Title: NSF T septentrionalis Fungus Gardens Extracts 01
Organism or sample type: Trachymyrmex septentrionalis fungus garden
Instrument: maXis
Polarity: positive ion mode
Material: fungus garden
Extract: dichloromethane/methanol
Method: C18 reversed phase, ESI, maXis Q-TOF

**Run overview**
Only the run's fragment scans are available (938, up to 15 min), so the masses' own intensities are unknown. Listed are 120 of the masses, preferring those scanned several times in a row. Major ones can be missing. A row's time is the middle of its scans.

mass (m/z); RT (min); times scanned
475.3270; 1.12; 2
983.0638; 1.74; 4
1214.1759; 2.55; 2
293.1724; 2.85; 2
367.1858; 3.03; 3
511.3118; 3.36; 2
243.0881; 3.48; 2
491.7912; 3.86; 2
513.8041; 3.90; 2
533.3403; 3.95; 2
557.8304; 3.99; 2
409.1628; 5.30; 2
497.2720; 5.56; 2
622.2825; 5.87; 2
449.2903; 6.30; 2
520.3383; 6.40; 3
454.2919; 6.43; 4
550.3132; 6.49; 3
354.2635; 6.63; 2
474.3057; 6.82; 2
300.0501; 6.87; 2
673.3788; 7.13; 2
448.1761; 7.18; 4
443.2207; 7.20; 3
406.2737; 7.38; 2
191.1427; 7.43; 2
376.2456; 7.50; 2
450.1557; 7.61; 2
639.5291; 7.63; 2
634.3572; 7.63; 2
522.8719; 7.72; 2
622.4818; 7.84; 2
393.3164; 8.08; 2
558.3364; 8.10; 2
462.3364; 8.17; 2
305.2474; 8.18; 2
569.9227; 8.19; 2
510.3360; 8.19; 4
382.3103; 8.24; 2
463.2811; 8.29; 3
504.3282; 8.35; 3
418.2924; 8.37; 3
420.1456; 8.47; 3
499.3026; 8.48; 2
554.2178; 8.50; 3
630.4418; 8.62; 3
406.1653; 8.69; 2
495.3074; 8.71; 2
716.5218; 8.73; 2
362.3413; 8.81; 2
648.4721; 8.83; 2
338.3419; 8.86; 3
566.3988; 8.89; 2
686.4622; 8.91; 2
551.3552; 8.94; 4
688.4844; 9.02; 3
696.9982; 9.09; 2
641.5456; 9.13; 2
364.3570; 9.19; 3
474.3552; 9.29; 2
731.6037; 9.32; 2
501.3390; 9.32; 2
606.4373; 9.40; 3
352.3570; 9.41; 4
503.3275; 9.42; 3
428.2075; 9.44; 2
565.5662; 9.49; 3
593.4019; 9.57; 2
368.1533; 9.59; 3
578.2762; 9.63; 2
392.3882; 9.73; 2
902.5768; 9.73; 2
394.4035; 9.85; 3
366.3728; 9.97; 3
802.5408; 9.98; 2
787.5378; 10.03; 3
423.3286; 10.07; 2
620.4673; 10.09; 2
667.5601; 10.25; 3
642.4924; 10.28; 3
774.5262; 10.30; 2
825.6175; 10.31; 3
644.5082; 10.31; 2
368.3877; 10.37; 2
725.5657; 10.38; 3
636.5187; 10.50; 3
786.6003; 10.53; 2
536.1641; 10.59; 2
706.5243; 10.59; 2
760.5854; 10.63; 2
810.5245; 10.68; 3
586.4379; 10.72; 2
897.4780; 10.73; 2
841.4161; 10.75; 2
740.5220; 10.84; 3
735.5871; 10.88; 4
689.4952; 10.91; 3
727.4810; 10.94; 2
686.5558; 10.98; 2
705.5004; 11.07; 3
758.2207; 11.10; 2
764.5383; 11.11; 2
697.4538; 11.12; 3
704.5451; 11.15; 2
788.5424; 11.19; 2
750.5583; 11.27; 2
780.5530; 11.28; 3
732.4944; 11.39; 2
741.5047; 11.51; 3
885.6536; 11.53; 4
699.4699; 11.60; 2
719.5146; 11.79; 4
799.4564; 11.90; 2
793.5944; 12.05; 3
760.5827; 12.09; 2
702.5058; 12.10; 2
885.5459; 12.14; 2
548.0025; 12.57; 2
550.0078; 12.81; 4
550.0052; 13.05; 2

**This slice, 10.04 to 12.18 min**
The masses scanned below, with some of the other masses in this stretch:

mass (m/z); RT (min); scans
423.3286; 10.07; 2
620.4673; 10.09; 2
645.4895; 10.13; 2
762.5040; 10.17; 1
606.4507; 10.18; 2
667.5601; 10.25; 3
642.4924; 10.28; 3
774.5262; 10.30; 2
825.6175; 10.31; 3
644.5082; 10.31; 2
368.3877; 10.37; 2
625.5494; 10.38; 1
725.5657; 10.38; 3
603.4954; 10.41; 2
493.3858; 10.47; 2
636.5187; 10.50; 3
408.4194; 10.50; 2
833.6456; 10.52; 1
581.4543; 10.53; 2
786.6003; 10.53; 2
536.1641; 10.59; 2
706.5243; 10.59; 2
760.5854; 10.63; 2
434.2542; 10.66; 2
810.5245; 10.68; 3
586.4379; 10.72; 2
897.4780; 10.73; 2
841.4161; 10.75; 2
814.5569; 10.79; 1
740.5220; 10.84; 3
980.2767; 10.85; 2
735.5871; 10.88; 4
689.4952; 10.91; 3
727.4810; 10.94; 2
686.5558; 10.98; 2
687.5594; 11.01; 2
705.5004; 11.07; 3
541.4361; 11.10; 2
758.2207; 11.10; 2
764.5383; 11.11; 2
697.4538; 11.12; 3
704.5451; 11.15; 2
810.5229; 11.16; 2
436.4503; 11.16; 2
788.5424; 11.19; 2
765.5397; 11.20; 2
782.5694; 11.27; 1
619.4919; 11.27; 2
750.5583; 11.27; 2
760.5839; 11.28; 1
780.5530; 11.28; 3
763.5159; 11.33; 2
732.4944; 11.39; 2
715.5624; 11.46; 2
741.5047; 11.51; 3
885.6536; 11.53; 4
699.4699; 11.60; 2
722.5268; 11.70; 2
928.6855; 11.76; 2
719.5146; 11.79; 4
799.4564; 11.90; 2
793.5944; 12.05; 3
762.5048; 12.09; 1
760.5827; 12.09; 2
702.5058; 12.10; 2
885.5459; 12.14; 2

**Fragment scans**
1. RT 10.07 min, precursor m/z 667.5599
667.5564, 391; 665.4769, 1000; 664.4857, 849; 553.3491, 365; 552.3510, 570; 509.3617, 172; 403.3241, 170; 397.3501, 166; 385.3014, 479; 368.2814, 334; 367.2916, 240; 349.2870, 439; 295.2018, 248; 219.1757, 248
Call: Ion formula probably C39H75N2O6+. A better scan would help confirm this. Some main peaks are unassigned, so the spectrum may be mixed.

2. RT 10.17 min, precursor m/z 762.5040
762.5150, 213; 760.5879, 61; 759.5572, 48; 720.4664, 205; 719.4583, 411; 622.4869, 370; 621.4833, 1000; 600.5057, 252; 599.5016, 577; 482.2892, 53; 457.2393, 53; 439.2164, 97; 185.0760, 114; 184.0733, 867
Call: Composition C41H74NNaO8P+; not identified further. Likely class: Glycerophospholipids.
Fragment ions:
m/z 621.4833 C39H66NaO4+
m/z 719.4583 C39H69NaO8P+ loss of C2H5N
m/z 720.4664 C39H70NaO8P+•

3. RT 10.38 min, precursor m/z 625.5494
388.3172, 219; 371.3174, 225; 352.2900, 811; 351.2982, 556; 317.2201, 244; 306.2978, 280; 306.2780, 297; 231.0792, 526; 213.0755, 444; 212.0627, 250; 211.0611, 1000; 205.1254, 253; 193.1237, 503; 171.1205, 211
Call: Composition C37H73N2O5+; not identified further. A better scan would help confirm this.

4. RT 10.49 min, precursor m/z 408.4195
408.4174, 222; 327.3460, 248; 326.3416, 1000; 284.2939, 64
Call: C27H54NO+; most likely C27H53NO as [M+H]+. No structure assigned.
Fragment ions:
m/z 284.2939 C18H38NO+
m/z 326.3416 C21H44NO+ loss of C6H10
m/z 408.4174 C27H54NO+ (precursor)

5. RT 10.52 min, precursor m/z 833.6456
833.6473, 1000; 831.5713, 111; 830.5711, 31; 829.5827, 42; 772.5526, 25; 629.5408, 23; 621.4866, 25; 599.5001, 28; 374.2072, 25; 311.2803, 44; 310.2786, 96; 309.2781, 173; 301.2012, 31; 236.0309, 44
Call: Composition C48H90NaO9+; not identified further. Another ion of the same compound would help confirm this.

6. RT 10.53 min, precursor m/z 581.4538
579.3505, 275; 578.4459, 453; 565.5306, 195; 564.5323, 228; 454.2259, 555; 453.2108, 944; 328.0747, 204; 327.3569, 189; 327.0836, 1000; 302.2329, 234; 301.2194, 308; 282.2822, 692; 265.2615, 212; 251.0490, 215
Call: Ion formula probably C38H61O4+. A better scan would help confirm this. Some main peaks are unassigned, so the spectrum may be mixed.

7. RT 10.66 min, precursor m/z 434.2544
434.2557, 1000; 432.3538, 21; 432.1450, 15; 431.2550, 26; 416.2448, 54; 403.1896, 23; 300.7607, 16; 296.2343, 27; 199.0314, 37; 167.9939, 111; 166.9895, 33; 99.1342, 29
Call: Ion formula probably C24H36NO6+. A better scan would help confirm this.

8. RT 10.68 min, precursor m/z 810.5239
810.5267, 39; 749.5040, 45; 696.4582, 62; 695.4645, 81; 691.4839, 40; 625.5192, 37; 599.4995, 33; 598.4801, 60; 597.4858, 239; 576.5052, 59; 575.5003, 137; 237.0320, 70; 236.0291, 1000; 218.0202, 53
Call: C42H78NNaO10P+; most likely C42H78NO10P as [M+Na]+. No structure assigned. Likely class: Glycerophospholipids.
Fragment ions:
m/z 236.0291 C5H12NNaO6P+
m/z 810.5267 C42H78NNaO10P+ (precursor)

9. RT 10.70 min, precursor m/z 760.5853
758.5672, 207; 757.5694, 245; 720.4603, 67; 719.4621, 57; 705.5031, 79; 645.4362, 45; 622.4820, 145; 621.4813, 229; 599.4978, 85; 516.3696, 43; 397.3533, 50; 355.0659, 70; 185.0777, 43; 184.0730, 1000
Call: [M+H]+ of PC 34:1, C42H82NO8P (rule-based lipid annotation).
Fragment ions:
m/z 184.0730 C5H15NO4P+
m/z 622.4820 C33H69NO7P+

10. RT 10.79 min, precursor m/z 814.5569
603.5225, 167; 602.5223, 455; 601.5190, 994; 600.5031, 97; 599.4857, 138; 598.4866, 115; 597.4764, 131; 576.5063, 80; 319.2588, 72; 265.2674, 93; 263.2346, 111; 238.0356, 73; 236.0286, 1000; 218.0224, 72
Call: Composition C42H82NNaO10P+; not identified further. Another ion of the same compound would help confirm this.
Fragment ions:
m/z 236.0286 C5H12NNaO6P+
m/z 263.2346 C16H32NaO+

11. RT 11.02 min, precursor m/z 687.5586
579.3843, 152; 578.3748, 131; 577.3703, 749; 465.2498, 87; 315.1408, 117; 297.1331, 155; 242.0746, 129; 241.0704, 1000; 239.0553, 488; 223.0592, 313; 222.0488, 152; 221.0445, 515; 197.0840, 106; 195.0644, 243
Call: Ion formula probably C39H76NO8+. The selected precursor is its M+1 isotope peak.

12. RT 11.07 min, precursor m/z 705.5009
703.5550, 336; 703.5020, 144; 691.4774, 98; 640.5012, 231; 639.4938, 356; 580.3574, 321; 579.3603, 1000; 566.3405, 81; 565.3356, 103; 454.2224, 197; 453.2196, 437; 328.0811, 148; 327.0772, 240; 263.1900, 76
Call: Ion formula probably C45H70O4P+. A better scan would help confirm this.

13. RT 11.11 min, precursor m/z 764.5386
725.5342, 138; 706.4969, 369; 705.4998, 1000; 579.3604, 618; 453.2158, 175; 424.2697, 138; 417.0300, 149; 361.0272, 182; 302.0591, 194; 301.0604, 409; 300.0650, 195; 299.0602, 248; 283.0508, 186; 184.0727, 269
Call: Ion formula probably C40H79NO10P+. A better scan would help confirm this.

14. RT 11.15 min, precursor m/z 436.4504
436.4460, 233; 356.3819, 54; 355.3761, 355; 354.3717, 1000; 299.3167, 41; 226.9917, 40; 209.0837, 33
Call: C29H58NO+; most likely C29H57NO as [M+H]+. No structure assigned.
Fragment ions:
m/z 354.3717 C23H48NO+ loss of C6H10
m/z 436.4460 C29H58NO+ (precursor)
Chance of each structure for C29H57NO [M+H]+:
0.10 N-cyclohexyl-N-methyldocosanamide, CCCCCCCCCCCCCCCCCCCCCC(=O)N(C)C1CCCCC1
0.08 CCCCCCCCCCCCCCCCCCCCCCC(=O)NC1CCCCC1 (in silico)
0.82 something else

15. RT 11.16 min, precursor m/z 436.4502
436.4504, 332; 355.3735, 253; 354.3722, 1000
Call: Composition C29H58NO+; not identified further.
Fragment ions:
m/z 354.3722 C23H48NO+ loss of C6H10
m/z 436.4504 C29H58NO+ (precursor)
Chance of each structure for C29H57NO [M+H]+:
0.12 N-cyclohexyl-N-methyldocosanamide, CCCCCCCCCCCCCCCCCCCCCC(=O)N(C)C1CCCCC1
0.08 CCCCCCCCCCCCCCCCCCCCCCC(=O)NC1CCCCC1 (in silico)
0.80 something else

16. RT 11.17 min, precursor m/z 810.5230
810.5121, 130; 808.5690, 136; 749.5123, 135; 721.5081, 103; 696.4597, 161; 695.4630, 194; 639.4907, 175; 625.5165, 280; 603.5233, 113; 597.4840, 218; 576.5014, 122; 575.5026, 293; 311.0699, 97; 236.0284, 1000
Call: Tentatively the lipid PS 36:2 (C42H78NO10P, [M+Na]+).
Fragment ions:
m/z 236.0284 C5H12NNaO6P+
m/z 639.4907 C41H68O3P+

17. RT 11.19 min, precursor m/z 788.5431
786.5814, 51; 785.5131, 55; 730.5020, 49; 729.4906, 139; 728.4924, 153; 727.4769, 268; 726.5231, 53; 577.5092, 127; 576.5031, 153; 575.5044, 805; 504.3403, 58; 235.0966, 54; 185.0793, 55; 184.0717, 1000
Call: Comes out with scan 16, and together they fit one molecule, C42H78NO10P, as [M+Na]+ there and [M+H]+ here. The ion is then C42H79NO10P+.
Fragment ions:
m/z 235.0966 C13H15O4+
m/z 575.5044 C37H67O4+
m/z 727.4769 C39H70NO9P+•
m/z 729.4906 C39H72NO9P+•
m/z 730.5020 C39H73NO9P+ loss of C3H6O

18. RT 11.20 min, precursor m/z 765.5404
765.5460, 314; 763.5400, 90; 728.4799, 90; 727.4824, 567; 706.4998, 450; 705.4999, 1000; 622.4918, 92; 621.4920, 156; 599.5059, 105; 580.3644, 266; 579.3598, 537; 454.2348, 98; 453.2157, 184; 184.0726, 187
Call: Composition C42H79NaO8P+; not identified further. Another ion of the same compound would help confirm this. Some main peaks are unassigned, so the spectrum may be mixed.

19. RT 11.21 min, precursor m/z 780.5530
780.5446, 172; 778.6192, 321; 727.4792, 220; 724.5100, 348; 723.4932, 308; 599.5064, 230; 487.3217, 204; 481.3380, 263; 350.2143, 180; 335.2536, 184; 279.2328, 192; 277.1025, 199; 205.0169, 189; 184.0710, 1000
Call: Ion formula probably C44H79NO8P+.

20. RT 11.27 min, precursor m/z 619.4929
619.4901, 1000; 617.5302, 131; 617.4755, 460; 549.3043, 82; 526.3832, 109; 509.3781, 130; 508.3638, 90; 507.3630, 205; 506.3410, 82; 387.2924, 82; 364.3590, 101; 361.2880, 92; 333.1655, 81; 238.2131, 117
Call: Ion formula probably C38H67O6+.

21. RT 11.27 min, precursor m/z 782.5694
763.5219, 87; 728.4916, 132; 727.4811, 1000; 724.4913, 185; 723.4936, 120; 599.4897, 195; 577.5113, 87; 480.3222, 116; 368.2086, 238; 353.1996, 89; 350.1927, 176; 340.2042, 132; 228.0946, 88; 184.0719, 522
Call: Ion formula probably C42H82NNaO8P+. Another ion of the same compound would help confirm this.
Fragment ions:
m/z 350.1927 C17H29NNaO5+
m/z 480.3222 C25H48NNaO4P+
m/z 723.4936 C39H73NaO8P+ loss of C3H9N
m/z 724.4913 C38H72NNaO8P+ loss of C4H10

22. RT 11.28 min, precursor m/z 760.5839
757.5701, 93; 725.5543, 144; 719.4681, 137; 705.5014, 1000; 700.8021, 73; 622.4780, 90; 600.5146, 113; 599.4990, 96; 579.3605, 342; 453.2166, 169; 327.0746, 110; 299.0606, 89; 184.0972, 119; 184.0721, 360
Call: Composition C42H83NO8P+; not identified further. Some main peaks are unassigned, so the spectrum may be mixed.

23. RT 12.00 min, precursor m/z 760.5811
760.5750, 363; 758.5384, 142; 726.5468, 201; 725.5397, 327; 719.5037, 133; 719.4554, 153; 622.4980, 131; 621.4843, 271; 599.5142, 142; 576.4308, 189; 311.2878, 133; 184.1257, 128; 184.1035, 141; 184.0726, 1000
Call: Fragments are those of a phosphatidylcholine. Mass fits PC 34:1, C42H82NO8P, as [M+H]+.
Fragment ions:
m/z 184.0726 C5H15NO4P+
m/z 599.5142 C36H72O4P+
m/z 621.4843 C34H70O7P+
m/z 622.4980 C41H66O4+•

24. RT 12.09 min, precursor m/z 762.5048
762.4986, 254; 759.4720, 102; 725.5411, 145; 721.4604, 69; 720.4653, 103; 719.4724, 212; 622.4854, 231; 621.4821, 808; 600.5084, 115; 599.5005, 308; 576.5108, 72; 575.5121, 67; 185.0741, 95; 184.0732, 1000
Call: Composition C41H74NNaO8P+; not identified further. Likely class: Glycerophospholipids.
Fragment ions:
m/z 621.4821 C39H66NaO4+
m/z 762.4986 C41H74NNaO8P+ (precursor)

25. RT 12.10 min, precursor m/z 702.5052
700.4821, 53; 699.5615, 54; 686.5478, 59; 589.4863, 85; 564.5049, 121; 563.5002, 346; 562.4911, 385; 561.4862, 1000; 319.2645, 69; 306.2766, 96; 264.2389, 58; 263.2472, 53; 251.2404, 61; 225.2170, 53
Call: phosphatidylethanolamine; PE 33:2; C38H72NO8P; [M+H]+.
Fragment ions:
m/z 561.4862 C36H65O4+
m/z 563.5002 C36H67O4+

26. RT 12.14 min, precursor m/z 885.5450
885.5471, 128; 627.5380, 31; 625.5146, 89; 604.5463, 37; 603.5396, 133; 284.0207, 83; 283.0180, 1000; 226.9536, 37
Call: C45H83NaO13P+; most likely C45H83O13P as [M+Na]+. No structure assigned. Likely class: Glycerophospholipids.
Fragment ions:
m/z 283.0180 C6H13NaO9P+
m/z 885.5471 C45H83NaO13P+ (precursor)

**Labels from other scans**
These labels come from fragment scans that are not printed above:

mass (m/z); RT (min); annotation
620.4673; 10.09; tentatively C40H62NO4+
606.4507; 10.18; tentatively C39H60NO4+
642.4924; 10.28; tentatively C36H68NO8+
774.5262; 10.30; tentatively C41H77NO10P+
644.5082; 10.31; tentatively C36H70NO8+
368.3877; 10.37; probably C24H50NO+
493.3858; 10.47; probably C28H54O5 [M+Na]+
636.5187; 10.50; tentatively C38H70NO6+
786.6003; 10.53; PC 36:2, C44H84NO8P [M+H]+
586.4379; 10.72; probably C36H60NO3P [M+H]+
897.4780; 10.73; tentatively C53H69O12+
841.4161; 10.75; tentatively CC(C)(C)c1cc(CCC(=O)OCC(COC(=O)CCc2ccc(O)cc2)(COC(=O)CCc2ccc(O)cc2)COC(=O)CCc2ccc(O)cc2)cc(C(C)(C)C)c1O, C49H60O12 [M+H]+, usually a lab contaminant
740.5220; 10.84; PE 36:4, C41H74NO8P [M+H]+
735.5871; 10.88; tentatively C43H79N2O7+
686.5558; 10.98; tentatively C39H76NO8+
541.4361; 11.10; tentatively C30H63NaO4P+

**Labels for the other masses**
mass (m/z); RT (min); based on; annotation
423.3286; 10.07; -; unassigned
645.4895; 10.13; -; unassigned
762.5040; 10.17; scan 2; C41H74NNaO8P+
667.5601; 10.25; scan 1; tentatively C39H75N2O6+ (the spectrum may be mixed)
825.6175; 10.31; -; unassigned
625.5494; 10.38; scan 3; probably C37H73N2O5+
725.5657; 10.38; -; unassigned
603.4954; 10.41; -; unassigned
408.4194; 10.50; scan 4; probably C27H53NO [M+H]+
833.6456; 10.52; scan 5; probably C48H90NaO9+
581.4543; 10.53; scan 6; tentatively C38H61O4+ (the spectrum may be mixed)
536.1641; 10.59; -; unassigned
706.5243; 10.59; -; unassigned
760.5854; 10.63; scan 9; PC 34:1, C42H82NO8P [M+H]+
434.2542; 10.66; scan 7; tentatively C24H36NO6+
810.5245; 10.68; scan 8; probably C42H78NO10P [M+Na]+
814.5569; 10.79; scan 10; probably C42H82NNaO10P+
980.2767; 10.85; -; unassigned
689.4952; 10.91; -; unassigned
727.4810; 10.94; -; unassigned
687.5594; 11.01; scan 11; perhaps an isotope peak of C39H76NO8+
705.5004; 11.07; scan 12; tentatively C45H70O4P+
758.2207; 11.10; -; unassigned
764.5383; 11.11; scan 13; tentatively C40H79NO10P+
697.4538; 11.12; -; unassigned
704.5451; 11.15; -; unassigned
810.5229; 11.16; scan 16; tentatively PS 36:2, C42H78NO10P [M+Na]+
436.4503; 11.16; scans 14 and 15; probably C29H57NO [M+H]+
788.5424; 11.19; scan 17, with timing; probably [M+H]+ of the molecule that gives 810.5229 (tentatively PS 36:2)
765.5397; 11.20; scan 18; probably C42H79NaO8P+ (the spectrum may be mixed)
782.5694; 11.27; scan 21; tentatively C42H82NNaO8P+
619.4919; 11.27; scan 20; tentatively C38H67O6+
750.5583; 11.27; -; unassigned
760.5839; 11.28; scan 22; probably C42H83NO8P+ (the spectrum may be mixed)
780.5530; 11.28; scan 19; tentatively C44H79NO8P+
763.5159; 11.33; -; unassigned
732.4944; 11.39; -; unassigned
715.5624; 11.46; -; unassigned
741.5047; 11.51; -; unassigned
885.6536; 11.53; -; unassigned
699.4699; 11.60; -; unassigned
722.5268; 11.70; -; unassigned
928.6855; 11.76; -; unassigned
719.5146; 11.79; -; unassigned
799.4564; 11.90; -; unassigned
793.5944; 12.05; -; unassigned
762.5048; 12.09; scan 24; C41H74NNaO8P+
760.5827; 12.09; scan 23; PC 34:1, C42H82NO8P [M+H]+
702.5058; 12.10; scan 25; PE 33:2, C38H72NO8P [M+H]+
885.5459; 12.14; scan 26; probably C45H83O13P [M+Na]+

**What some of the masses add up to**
- At 11.16 min, 2 masses probably come from one molecule, tentatively PS 36:2 (C42H78NO10P): 810.5229 [M+Na]+ and 788.5424 [M+H]+.